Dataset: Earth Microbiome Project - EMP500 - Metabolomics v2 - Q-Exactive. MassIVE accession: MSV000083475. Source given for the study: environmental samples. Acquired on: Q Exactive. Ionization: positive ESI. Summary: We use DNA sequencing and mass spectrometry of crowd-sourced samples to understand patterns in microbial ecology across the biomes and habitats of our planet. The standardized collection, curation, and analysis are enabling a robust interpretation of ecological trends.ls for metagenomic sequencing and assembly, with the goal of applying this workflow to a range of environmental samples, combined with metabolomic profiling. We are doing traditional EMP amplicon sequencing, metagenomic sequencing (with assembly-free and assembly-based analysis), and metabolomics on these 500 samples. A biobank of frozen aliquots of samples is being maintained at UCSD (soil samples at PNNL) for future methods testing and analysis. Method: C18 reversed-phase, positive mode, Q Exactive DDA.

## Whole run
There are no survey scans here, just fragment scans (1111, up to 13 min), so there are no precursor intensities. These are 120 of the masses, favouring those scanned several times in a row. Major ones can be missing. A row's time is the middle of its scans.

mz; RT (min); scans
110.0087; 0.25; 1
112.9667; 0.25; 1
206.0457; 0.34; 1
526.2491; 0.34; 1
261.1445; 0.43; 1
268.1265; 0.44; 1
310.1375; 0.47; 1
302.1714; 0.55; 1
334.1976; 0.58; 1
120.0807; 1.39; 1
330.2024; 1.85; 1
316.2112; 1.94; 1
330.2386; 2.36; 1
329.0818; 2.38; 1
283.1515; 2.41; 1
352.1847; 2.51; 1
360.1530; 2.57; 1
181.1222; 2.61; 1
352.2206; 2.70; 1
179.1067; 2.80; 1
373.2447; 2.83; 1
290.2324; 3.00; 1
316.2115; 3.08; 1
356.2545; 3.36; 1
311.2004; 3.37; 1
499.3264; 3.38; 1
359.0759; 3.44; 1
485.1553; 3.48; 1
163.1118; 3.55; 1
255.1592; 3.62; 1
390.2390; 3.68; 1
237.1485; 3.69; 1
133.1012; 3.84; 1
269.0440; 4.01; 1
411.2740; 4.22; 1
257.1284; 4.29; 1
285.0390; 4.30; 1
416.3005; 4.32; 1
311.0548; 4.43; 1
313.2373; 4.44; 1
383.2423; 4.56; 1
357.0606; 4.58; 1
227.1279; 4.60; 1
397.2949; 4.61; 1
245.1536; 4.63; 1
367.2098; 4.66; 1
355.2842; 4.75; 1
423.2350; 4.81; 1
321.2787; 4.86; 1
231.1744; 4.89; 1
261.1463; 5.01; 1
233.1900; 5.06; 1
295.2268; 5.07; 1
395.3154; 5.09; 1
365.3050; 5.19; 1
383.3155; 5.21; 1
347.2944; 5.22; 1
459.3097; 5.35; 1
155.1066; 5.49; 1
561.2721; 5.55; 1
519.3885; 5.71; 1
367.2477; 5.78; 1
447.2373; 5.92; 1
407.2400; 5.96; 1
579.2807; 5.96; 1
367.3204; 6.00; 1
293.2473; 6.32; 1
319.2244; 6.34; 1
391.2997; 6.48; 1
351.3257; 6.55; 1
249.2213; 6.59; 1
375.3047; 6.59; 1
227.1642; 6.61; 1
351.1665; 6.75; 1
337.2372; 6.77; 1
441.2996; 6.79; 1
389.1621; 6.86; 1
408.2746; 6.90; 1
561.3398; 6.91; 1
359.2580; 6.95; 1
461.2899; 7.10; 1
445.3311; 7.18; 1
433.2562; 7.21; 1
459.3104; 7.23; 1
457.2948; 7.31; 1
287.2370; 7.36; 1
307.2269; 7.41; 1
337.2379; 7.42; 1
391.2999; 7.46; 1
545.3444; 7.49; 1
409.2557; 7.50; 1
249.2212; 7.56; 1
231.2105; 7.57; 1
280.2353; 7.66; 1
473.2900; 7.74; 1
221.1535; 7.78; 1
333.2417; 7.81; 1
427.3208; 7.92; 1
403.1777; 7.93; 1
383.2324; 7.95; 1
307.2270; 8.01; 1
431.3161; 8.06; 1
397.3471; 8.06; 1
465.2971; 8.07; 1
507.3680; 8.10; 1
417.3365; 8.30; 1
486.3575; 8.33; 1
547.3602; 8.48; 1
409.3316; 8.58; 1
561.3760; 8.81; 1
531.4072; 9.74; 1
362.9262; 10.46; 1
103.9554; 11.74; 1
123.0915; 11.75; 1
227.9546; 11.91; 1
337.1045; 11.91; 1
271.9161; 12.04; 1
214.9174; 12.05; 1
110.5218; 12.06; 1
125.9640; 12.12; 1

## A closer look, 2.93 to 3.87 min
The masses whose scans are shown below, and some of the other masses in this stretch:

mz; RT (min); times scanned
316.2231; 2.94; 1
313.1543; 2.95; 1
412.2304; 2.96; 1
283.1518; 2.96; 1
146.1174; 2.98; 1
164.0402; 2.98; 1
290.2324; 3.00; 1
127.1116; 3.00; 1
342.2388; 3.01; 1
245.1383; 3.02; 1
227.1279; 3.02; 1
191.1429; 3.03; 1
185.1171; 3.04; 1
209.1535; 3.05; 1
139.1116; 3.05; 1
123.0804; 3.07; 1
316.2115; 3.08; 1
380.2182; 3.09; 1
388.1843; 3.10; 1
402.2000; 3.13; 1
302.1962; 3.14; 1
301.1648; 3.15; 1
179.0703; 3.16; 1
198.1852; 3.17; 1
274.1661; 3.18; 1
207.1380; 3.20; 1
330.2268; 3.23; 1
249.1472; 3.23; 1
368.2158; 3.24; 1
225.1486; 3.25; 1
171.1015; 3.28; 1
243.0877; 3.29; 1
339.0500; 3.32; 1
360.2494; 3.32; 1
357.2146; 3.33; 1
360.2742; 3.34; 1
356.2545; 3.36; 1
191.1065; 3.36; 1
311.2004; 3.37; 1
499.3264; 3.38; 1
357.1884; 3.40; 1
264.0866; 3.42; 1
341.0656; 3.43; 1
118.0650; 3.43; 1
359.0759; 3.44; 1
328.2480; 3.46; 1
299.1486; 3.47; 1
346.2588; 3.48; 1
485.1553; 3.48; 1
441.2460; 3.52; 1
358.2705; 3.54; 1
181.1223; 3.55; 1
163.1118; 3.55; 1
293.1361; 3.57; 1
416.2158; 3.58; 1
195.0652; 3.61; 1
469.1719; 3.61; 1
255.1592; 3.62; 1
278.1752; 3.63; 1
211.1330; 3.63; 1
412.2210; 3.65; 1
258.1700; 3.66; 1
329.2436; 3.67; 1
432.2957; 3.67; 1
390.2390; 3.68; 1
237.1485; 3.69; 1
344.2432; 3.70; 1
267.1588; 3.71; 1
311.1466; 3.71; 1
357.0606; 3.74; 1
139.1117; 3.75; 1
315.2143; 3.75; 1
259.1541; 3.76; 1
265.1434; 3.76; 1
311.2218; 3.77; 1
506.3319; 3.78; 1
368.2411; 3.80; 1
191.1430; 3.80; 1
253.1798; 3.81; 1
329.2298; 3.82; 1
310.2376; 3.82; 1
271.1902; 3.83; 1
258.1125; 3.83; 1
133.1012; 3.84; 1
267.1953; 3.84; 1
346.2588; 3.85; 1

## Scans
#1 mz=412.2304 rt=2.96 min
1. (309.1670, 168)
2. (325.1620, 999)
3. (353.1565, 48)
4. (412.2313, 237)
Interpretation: Tentative formulas, best first: C25H34NO2S+ 0.84; C19H33F3NO5+ 0.09. The first would be C25H33NO2S as [M+H]+. Assuming C25H34NO2S+: peaks explained: 353.1565 C22H25O2S+, 325.1620 C21H25OS+, 309.1670 C21H25S+. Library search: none.

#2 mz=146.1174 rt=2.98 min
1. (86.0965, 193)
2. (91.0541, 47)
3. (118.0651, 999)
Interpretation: The ion is C7H16NO2+. Much of the strong signal is not assigned to this ion.

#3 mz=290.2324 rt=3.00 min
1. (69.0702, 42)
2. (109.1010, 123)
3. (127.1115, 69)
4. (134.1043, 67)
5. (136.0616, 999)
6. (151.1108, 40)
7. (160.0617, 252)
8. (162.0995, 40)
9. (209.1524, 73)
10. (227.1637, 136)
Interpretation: Fragments with one fitting formula: 136.0616 C5H6N5+, 127.1115 C8H15O+. Commonly read as 136.0616 (protonated adenine), though other structures fit. No formula scored well. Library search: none.

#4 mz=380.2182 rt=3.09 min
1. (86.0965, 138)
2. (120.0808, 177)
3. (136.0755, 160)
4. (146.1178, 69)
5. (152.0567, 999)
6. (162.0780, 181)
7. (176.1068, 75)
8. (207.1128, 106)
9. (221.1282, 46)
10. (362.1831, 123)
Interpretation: The ion is C19H30N3O5+. This scan alone may not settle the call.

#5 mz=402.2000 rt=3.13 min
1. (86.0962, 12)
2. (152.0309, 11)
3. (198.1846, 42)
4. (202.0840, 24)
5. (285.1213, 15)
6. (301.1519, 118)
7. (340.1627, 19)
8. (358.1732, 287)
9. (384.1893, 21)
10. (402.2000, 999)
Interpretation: Ion C19H29N3NaO5+, likely [M+Na]+ of C19H29N3O5; structure open.
Chance of each structure for C19H29N3O5 [M+Na]+: 6% Ile-Phe-Thr, CCC(C)C(N)C(=O)NC(Cc1ccccc1)C(=O)NC(C(=O)O)C(C)O | 5% Thr-Phe-Leu, CC(C)CC(NC(=O)C(Cc1ccccc1)NC(=O)C(N)C(C)O)C(=O)O | 3% COC(=O)C(Cc1ccccc1)NC(=O)C(NC(=O)C(N)C(C)O)C(C)C (in silico) | 86% other
Peaks: m/z 402.2000 C19H29N3NaO5+ precursor | m/z 384.1893 C19H27N3NaO4+ | m/z 358.1732 C17H25N3NaO4+ | m/z 340.1627 C17H23N3NaO3+ | m/z 301.1519 C15H22N2NaO3+ | m/z 285.1213 C14H18N2NaO3+ | m/z 202.0840 C10H13NNaO2+ | m/z 198.1846 C12H24NO+ | m/z 86.0962 C5H12N+

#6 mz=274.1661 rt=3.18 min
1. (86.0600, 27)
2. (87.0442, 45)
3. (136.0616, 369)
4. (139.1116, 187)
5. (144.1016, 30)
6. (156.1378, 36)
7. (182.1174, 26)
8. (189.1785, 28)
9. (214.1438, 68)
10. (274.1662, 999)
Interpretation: Ion C14H20N5O+, likely [M+H]+ of C14H19N5O; structure open. Class: Imidazopyrimidines. This scan alone may not settle the call.
Peaks: m/z 274.1662 C14H20N5O+ precursor | m/z 139.1116 C9H15O+ | m/z 136.0616 C5H6N5+ | m/z 86.0600 C4H8NO+

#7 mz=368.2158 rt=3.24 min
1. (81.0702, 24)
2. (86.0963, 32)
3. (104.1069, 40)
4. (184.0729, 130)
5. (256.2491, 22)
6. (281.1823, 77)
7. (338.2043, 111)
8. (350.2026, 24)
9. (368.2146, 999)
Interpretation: Precursor loses CH2O to 338.2043. Fragments with one fitting formula: 104.1069 C5H14NO+, 86.0963 C5H12N+, 81.0702 C6H9+. Commonly read as 104.1069 (choline), though other structures fit. No formula scored well. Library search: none.

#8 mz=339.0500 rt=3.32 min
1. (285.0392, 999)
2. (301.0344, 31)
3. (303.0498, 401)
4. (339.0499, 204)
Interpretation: Ion formula probably C18H11O7+.
Peaks: m/z 339.0499 C18H11O7+ precursor | m/z 285.0392 C15H9O6+

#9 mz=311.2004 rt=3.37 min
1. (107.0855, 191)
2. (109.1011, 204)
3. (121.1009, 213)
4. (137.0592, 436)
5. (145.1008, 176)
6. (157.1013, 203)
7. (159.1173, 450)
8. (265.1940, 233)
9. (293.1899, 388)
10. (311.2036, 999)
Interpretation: Precursor loses H2O to 293.1899, CH2O2 to 265.1940. Fragments with one fitting formula: 157.1013 C12H13+, 109.1011 C8H13+, 107.0855 C8H11+. No formula scored well. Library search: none.

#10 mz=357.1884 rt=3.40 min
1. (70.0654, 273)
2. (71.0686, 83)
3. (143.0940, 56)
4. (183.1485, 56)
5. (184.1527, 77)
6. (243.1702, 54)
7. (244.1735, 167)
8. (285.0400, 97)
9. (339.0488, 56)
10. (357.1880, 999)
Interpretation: Fragments with one fitting formula: 70.0654 C4H8N+. Commonly read as 70.0654 (proline immonium), though other structures fit. No formula scored well. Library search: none.

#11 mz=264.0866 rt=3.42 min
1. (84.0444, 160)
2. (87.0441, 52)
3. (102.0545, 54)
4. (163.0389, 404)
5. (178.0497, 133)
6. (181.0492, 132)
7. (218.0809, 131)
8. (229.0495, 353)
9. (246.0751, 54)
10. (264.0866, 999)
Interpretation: The ion is C13H14NO5+.
Peaks: m/z 264.0866 C13H14NO5+ precursor | m/z 246.0751 C13H12NO4+ | m/z 229.0495 C13H9O4+ | m/z 218.0809 C12H12NO3+ | m/z 181.0492 C9H9O4+ | m/z 178.0497 C9H8NO3+ | m/z 163.0389 C9H7O3+ | m/z 102.0545 C4H8NO2+ | m/z 87.0441 C4H7O2+ | m/z 84.0444 C4H6NO+

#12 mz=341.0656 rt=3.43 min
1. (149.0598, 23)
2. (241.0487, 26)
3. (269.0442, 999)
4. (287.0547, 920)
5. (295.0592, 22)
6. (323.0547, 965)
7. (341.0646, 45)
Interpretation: The ion is C18H13O7+.
Peaks: m/z 341.0646 C18H13O7+ precursor | m/z 323.0547 C18H11O6+ | m/z 287.0547 C15H11O6+ | m/z 269.0442 C15H9O5+

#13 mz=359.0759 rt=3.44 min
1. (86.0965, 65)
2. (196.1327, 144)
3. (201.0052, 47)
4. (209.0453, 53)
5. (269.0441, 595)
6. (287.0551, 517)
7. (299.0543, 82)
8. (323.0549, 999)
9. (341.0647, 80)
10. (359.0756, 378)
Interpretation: Ion C18H15O8+, likely [M+H]+ of C18H14O8; structure open.
Peaks: m/z 359.0756 C18H15O8+ precursor | m/z 341.0647 C18H13O7+ | m/z 323.0549 C18H11O6+ | m/z 299.0543 C16H11O6+ | m/z 287.0551 C15H11O6+ | m/z 269.0441 C15H9O5+ | m/z 209.0453 C10H9O5+

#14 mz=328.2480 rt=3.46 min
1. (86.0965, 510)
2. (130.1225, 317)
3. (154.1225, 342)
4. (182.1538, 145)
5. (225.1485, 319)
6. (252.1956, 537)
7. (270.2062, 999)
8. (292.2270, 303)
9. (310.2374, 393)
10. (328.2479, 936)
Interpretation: The ion is C18H34NO4+.
Peaks: m/z 328.2479 C18H34NO4+ precursor | m/z 310.2374 C18H32NO3+ | m/z 292.2270 C18H30NO2+ | m/z 270.2062 C15H28NO3+ | m/z 252.1956 C15H26NO2+ | m/z 225.1485 C13H21O3+ | m/z 182.1538 C11H20NO+ | m/z 154.1225 C9H16NO+ | m/z 130.1225 C7H16NO+ | m/z 86.0965 C5H12N+

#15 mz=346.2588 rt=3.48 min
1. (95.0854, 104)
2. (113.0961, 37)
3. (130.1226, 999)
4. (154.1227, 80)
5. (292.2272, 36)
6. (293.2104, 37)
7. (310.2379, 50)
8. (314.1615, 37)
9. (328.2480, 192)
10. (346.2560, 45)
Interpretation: Ion C18H36NO5+, likely [M+H]+ of C18H35NO5; structure open. Class: Fatty Acyls.
Peaks: m/z 346.2560 C18H36NO5+ precursor | m/z 328.2480 C18H34NO4+ | m/z 310.2379 C18H32NO3+ | m/z 154.1227 C9H16NO+ | m/z 130.1226 C7H16NO+ | m/z 95.0854 C7H11+

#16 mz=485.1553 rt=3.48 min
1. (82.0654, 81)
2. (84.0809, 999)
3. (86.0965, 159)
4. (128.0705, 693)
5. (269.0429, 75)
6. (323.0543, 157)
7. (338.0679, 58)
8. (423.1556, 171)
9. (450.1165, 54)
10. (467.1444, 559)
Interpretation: Precursor ion composition C24H25N2O9+; no structure assigned.
Peaks: m/z 467.1444 C24H23N2O8+ | m/z 423.1556 C23H23N2O6+ | m/z 323.0543 C18H11O6+ | m/z 128.0705 C6H10NO2+ | m/z 86.0965 C5H12N+ | m/z 84.0809 C5H10N+ | m/z 82.0654 C5H8N+

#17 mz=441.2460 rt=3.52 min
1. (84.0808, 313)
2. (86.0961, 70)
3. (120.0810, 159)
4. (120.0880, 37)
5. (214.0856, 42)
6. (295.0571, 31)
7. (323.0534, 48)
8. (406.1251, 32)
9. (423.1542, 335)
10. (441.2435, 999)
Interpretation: Fragments with one fitting formula: 120.0810 C8H10N+, 86.0961 C5H12N+, 84.0808 C5H10N+. Commonly read as 120.0810 (phenylalanine immonium), 86.0961 (leucine or isoleucine immonium), 84.0808 (lysine or pipecolate immonium), though other structures fit. No formula scored well. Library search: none.

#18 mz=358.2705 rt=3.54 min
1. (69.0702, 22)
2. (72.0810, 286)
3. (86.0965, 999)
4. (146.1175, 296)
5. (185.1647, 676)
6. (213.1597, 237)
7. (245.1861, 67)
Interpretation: Ion C18H36N3O4+, likely [M+H]+ of C18H35N3O4; structure open. Class: Polypeptides.
Peaks: m/z 245.1861 C12H25N2O3+ | m/z 213.1597 C11H21N2O2+ | m/z 185.1647 C10H21N2O+ | m/z 146.1175 C7H16NO2+ | m/z 86.0965 C5H12N+ | m/z 72.0810 C4H10N+

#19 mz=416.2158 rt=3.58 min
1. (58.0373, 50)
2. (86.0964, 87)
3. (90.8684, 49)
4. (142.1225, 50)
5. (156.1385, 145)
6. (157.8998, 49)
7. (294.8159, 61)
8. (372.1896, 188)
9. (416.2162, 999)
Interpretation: Ion formula probably C20H31N3NaO5+.
Peaks: m/z 416.2162 C20H31N3NaO5+ precursor | m/z 372.1896 C18H27N3NaO4+ | m/z 156.1385 C9H18NO+ | m/z 142.1225 C8H16NO+ | m/z 86.0964 C5H12N+

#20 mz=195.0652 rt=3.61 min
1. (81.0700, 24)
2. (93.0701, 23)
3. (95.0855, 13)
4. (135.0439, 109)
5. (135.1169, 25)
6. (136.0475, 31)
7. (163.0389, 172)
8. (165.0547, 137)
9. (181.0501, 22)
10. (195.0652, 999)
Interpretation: The ion is C10H11O4+.
Peaks: m/z 195.0652 C10H11O4+ precursor | m/z 181.0501 C9H9O4+ | m/z 165.0547 C9H9O3+ | m/z 163.0389 C9H7O3+ | m/z 135.0439 C8H7O2+ | m/z 95.0855 C7H11+ | m/z 93.0701 C7H9+ | m/z 81.0700 C6H9+

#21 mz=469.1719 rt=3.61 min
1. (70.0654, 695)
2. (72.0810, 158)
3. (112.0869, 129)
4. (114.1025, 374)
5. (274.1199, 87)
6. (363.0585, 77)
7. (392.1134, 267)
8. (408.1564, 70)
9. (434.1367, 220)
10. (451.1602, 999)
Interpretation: Precursor loses H2O to 451.1602. Tentative formulas, best first: C23H25N4O7+ 0.62. The first would be C23H24N4O7 as [M+H]+. Assuming C23H25N4O7+: fragment formulas: 451.1602 C23H23N4O6+, 408.1564 C22H22N3O5+, 392.1134 C22H18NO6+, 114.1025 C5H12N3+, 112.0869 C5H10N3+, 72.0810 C4H10N+, 70.0654 C4H8N+. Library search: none.

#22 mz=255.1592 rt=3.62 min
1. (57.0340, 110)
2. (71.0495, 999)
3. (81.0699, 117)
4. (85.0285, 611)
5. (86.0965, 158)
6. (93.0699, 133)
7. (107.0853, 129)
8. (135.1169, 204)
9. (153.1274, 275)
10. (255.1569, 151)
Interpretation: Fragments with one fitting formula: 153.1274 C10H17O+, 107.0853 C8H11+, 93.0699 C7H9+, 86.0965 C5H12N+, 85.0285 C4H5O2+, 81.0699 C6H9+, 71.0495 C4H7O+, 57.0340 C3H5O+. Commonly read as 86.0965 (leucine or isoleucine immonium), though other structures fit. No formula scored well. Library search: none.

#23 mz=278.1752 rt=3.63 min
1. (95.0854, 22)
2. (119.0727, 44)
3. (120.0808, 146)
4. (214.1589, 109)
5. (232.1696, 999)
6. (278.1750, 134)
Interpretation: Ion C16H24NO3+, likely [M+H]+ of C16H23NO3; structure open. Class: Carboxylic acids and derivatives.
Chance of each structure for C16H23NO3 [M+H]+: 18% CCCCCC(=O)CNC(Cc1ccccc1)C(=O)O (in silico) | 82% other
Peaks: m/z 278.1750 C16H24NO3+ precursor | m/z 232.1696 C15H22NO+ | m/z 214.1589 C15H20N+ | m/z 120.0808 C8H10N+

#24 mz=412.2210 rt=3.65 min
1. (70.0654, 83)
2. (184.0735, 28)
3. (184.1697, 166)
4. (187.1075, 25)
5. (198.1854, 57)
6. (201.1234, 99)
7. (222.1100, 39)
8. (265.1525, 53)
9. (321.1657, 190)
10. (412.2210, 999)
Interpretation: Ion C21H31N3NaO4+, likely [M+Na]+ of C21H31N3O4; structure open. Another ion of the same compound would help confirm this.
Peaks: m/z 412.2210 C21H31N3NaO4+ precursor | m/z 321.1657 C14H24N3NaO4+• | m/z 265.1525 C12H22N2NaO3+ | m/z 222.1100 C10H17NNaO3+ | m/z 201.1234 C9H17N2O3+ | m/z 198.1854 C12H24NO+ | m/z 187.1075 C8H15N2O3+ | m/z 184.1697 C11H22NO+ | m/z 70.0654 C4H8N+

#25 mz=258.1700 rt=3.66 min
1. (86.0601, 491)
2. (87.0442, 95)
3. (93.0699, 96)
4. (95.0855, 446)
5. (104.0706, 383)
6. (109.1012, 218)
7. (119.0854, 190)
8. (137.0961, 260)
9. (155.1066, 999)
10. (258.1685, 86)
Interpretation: Ion C13H24NO4+, likely [M+H]+ of C13H23NO4; structure open.
Peaks: m/z 258.1685 C13H24NO4+ precursor | m/z 155.1066 C9H15O2+ | m/z 137.0961 C9H13O+ | m/z 119.0854 C9H11+ | m/z 109.1012 C8H13+ | m/z 104.0706 C4H10NO2+ | m/z 95.0855 C7H11+ | m/z 93.0699 C7H9+ | m/z 87.0442 C4H7O2+ | m/z 86.0601 C4H8NO+

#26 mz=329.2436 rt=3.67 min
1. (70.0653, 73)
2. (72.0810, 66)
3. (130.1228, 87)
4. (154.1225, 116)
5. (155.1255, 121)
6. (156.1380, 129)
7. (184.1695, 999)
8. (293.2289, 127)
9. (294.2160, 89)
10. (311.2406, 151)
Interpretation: Ion formula probably C17H33N2O4+. Another ion of the same compound would help confirm this.
Peaks: m/z 184.1695 C11H22NO+ | m/z 156.1380 C9H18NO+ | m/z 154.1225 C9H16NO+ | m/z 130.1228 C7H16NO+ | m/z 72.0810 C4H10N+ | m/z 70.0653 C4H8N+

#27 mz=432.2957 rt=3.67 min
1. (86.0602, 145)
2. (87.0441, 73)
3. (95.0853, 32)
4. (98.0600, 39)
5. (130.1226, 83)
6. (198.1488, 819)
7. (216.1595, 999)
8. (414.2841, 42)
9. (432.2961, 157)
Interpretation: Ion formula probably C22H42NO7+.
Peaks: m/z 432.2961 C22H42NO7+ precursor | m/z 414.2841 C22H40NO6+ | m/z 216.1595 C11H22NO3+ | m/z 198.1488 C11H20NO2+ | m/z 130.1226 C7H16NO+ | m/z 87.0441 C4H7O2+ | m/z 86.0602 C4H8NO+

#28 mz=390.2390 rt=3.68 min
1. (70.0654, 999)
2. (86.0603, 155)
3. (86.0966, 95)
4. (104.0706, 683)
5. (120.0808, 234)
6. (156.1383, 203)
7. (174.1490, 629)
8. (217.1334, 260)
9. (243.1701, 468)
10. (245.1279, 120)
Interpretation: Appears at about the same time as scan 24, and the two masses fit one molecule, C21H31N3O4, as [M+Na]+ there and [M+H]+ here. The ion is then C21H32N3O4+.
Chance of each structure for C21H31N3O4 [M+H]+: 12% COC(=O)C(CC(C)C)NC(=O)C1CCCN1C(=O)C(N)Cc1ccccc1 (in silico) | 6% CCC(C)C(NC(=O)C1CCCN1C(=O)C(N)Cc1ccccc1)C(=O)OC (in silico) | 82% other
Peaks: m/z 245.1279 C14H17N2O2+ | m/z 243.1701 C12H23N2O3+ | m/z 217.1334 C13H17N2O+ | m/z 174.1490 C9H20NO2+ | m/z 156.1383 C9H18NO+ | m/z 120.0808 C8H10N+ | m/z 104.0706 C4H10NO2+ | m/z 86.0966 C5H12N+ | m/z 86.0603 C4H8NO+ | m/z 70.0654 C4H8N+

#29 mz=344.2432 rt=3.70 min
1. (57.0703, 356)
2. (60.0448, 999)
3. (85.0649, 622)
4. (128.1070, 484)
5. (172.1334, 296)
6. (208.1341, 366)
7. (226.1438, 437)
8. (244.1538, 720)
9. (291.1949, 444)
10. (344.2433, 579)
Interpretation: Ion formula probably C18H34NO5+.
Peaks: m/z 344.2433 C18H34NO5+ precursor | m/z 291.1949 C18H27O3+ | m/z 244.1538 C12H22NO4+ | m/z 226.1438 C12H20NO3+ | m/z 172.1334 C9H18NO2+ | m/z 128.1070 C7H14NO+ | m/z 85.0649 C5H9O+ | m/z 60.0448 C2H6NO+ | m/z 57.0703 C4H9+

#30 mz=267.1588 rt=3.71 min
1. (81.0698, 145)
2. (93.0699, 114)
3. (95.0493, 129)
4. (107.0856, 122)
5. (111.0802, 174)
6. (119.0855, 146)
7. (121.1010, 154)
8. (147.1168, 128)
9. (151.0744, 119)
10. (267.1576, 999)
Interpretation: Formula C15H22O4 ([M+H]+), rings plus double bonds: 5. No structure assigned.
Peaks: m/z 267.1576 C15H23O4+ precursor | m/z 151.0744 C9H11O2+ | m/z 119.0855 C9H11+ | m/z 111.0802 C7H11O+ | m/z 107.0856 C8H11+ | m/z 95.0493 C6H7O+ | m/z 93.0699 C7H9+ | m/z 81.0698 C6H9+

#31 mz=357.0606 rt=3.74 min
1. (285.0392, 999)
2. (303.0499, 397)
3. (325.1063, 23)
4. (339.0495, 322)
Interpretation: The ion is C18H13O8+.
Peaks: m/z 339.0495 C18H11O7+ | m/z 303.0499 C15H11O7+ | m/z 285.0392 C15H9O6+

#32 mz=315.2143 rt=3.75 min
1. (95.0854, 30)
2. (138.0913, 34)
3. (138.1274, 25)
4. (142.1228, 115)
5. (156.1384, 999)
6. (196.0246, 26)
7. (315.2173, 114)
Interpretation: Fragments with one fitting formula: 156.1384 C9H18NO+, 142.1228 C8H16NO+. No formula scored well. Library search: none.

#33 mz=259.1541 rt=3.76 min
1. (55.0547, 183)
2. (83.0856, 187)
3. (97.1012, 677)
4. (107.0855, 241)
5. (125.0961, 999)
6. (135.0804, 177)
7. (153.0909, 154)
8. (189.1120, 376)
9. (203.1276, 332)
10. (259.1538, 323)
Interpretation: Level 3: related to the [M+H]+ ion of Diethyl 2-methyl-3-oxosuccinate, CCOC(=O)C(=O)C(C)C(=O)OCC, with +C4H8 (+56.0626 Da). Ion C13H23O5+, neutral C13H22O5. The formula is firmer than the structure.
Peaks: m/z 259.1538 C13H23O5+ precursor | m/z 203.1276 C10H19O4+ | m/z 153.0909 C9H13O2+ | m/z 135.0804 C9H11O+ | m/z 125.0961 C8H13O+ | m/z 107.0855 C8H11+ | m/z 97.1012 C7H13+ | m/z 83.0856 C6H11+ | m/z 55.0547 C4H7+

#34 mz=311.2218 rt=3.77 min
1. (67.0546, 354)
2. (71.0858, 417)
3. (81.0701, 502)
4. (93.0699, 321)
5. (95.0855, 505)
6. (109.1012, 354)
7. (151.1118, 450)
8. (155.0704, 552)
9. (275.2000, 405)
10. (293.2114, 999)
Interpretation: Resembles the [M+H]+ spectrum of FA 18:3;O (m/z 295.2268); the precursor differs by +O. So [M+H]+ of C18H30O4. The link is tentative.
Peaks: m/z 293.2114 C18H29O3+ | m/z 275.2000 C18H27O2+ | m/z 151.1118 C10H15O+ | m/z 109.1012 C8H13+ | m/z 95.0855 C7H11+ | m/z 93.0699 C7H9+ | m/z 81.0701 C6H9+ | m/z 71.0858 C5H11+ | m/z 67.0546 C5H7+

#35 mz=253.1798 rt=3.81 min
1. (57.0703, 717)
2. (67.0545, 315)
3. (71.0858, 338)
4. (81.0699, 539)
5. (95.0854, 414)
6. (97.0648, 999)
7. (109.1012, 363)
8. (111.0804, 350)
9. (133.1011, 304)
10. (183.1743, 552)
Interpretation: The ion is C15H25O3+.
Peaks: m/z 183.1743 C12H23O+ | m/z 111.0804 C7H11O+ | m/z 109.1012 C8H13+ | m/z 97.0648 C6H9O+ | m/z 95.0854 C7H11+ | m/z 81.0699 C6H9+ | m/z 71.0858 C5H11+ | m/z 67.0545 C5H7+ | m/z 57.0703 C4H9+

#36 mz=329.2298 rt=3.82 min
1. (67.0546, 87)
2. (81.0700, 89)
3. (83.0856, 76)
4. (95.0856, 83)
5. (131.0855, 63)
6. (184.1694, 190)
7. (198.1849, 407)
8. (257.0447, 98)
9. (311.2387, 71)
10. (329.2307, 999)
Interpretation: Fragments with one fitting formula: 95.0856 C7H11+, 83.0856 C6H11+, 81.0700 C6H9+, 67.0546 C5H7+. No formula scored well. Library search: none.

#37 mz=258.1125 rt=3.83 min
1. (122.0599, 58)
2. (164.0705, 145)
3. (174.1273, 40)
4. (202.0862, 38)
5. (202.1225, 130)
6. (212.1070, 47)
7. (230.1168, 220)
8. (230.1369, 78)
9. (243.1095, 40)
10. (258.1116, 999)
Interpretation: The ion is C15H16NO3+.
Peaks: m/z 258.1116 C15H16NO3+ precursor | m/z 230.1168 C14H16NO2+ | m/z 212.1070 C14H14NO+ | m/z 202.1225 C13H16NO+ | m/z 202.0862 C12H12NO2+ | m/z 174.1273 C12H16N+ | m/z 164.0705 C9H10NO2+ | m/z 122.0599 C7H8NO+

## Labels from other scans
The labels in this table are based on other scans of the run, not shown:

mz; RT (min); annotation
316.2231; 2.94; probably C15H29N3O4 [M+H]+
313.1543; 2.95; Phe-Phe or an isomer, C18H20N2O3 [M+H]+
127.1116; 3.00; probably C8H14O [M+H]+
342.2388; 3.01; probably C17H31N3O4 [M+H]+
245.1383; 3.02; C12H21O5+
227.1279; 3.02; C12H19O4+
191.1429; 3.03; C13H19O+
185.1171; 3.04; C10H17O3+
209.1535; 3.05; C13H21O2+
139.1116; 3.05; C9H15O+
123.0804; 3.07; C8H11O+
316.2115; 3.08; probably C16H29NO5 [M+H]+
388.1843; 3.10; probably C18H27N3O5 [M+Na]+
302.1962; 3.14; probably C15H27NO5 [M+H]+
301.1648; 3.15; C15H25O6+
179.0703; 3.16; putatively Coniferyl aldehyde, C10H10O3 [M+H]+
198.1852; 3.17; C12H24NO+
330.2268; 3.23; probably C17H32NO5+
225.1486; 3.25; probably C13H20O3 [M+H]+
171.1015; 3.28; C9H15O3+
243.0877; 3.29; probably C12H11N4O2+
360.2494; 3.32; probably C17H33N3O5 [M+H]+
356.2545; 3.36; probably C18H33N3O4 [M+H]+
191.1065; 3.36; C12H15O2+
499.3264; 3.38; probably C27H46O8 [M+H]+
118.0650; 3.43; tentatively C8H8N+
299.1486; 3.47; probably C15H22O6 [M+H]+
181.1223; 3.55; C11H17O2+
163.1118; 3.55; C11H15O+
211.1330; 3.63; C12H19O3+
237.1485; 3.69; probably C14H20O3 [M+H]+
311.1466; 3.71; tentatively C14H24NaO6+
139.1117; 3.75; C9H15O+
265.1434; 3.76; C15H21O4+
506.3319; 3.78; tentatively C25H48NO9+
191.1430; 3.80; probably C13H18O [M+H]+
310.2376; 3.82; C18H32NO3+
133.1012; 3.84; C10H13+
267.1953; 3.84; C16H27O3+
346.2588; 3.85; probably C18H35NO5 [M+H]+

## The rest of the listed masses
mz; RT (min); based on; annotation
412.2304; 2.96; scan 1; unlabelled
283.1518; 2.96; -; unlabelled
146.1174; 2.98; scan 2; probably C7H16NO2+ (the spectrum may be mixed)
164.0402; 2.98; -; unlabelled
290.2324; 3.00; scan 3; unlabelled
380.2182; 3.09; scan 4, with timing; probably [M+H]+ of the molecule that gives 402.2000 (C19H29N3O5)
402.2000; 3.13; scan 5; probably C19H29N3O5 [M+Na]+
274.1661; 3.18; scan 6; probably C14H19N5O [M+H]+
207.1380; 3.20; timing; probably [M+H-H2O]+ of the molecule that gives 225.1486 (C13H20O3)
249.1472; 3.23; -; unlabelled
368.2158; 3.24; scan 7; unlabelled
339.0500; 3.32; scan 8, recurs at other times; tentatively C18H11O7+ (perhaps background, or a peak's tail)
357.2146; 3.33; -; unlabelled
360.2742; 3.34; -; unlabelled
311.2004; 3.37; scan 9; unlabelled
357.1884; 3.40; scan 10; unlabelled
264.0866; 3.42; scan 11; C13H14NO5+
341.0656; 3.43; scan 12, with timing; probably [M+H-H2O]+ of the molecule that gives 359.0759 (C18H14O8)
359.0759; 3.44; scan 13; probably C18H14O8 [M+H]+
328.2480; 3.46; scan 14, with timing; probably [M+H-H2O]+ of the molecule that gives 346.2588 (C18H35NO5)
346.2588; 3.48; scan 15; probably C18H35NO5 [M+H]+
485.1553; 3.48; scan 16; C24H25N2O9+
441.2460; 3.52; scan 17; unlabelled
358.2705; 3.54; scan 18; probably C18H35N3O4 [M+H]+
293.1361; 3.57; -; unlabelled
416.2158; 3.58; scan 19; tentatively C20H31N3NaO5+
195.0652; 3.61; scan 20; C10H11O4+
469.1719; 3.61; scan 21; unlabelled
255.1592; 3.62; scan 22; unlabelled
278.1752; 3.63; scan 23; probably C16H23NO3 [M+H]+
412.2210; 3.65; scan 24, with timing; probably [M+Na]+ of the molecule that gives 390.2390 (C21H31N3O4)
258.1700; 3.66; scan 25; probably C13H23NO4 [M+H]+
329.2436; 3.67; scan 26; tentatively C17H33N2O4+
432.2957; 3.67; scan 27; tentatively C22H42NO7+
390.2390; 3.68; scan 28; probably C21H31N3O4 [M+H]+
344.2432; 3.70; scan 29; tentatively C18H34NO5+
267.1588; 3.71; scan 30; probably C15H22O4 [M+H]+
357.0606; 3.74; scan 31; C18H13O8+
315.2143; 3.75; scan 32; unlabelled
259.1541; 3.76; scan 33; probably C13H22O5 [M+H]+
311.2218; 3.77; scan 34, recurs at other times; probably C18H30O4 [M+H]+ (perhaps background, or a peak's tail)
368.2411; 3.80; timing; probably [M+Na]+ of the molecule that gives 346.2588 (C18H35NO5)
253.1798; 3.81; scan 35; C15H25O3+
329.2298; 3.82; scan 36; unlabelled
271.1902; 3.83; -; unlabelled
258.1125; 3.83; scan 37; C15H16NO3+

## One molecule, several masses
- At 3.13 min, 2 masses probably come from one molecule, C19H29N3O5: 402.2000 [M+Na]+ and 380.2182 [M+H]+.
- At 3.25 min, 2 masses probably come from one molecule, C13H20O3: 225.1486 [M+H]+ and 207.1380 [M+H-H2O]+.
- At 3.44 min, 2 masses probably come from one molecule, C18H14O8: 359.0759 [M+H]+ and 341.0656 [M+H-H2O]+.
- At 3.48 min, 2 masses probably come from one molecule, C18H35NO5: 346.2588 [M+H]+ and 328.2480 [M+H-H2O]+.
- At 3.68 min, 2 masses probably come from one molecule, C21H31N3O4: 390.2390 [M+H]+ and 412.2210 [M+Na]+.
- At 3.85 min, 2 masses probably come from one molecule, C18H35NO5: 346.2588 [M+H]+ and 368.2411 [M+Na]+.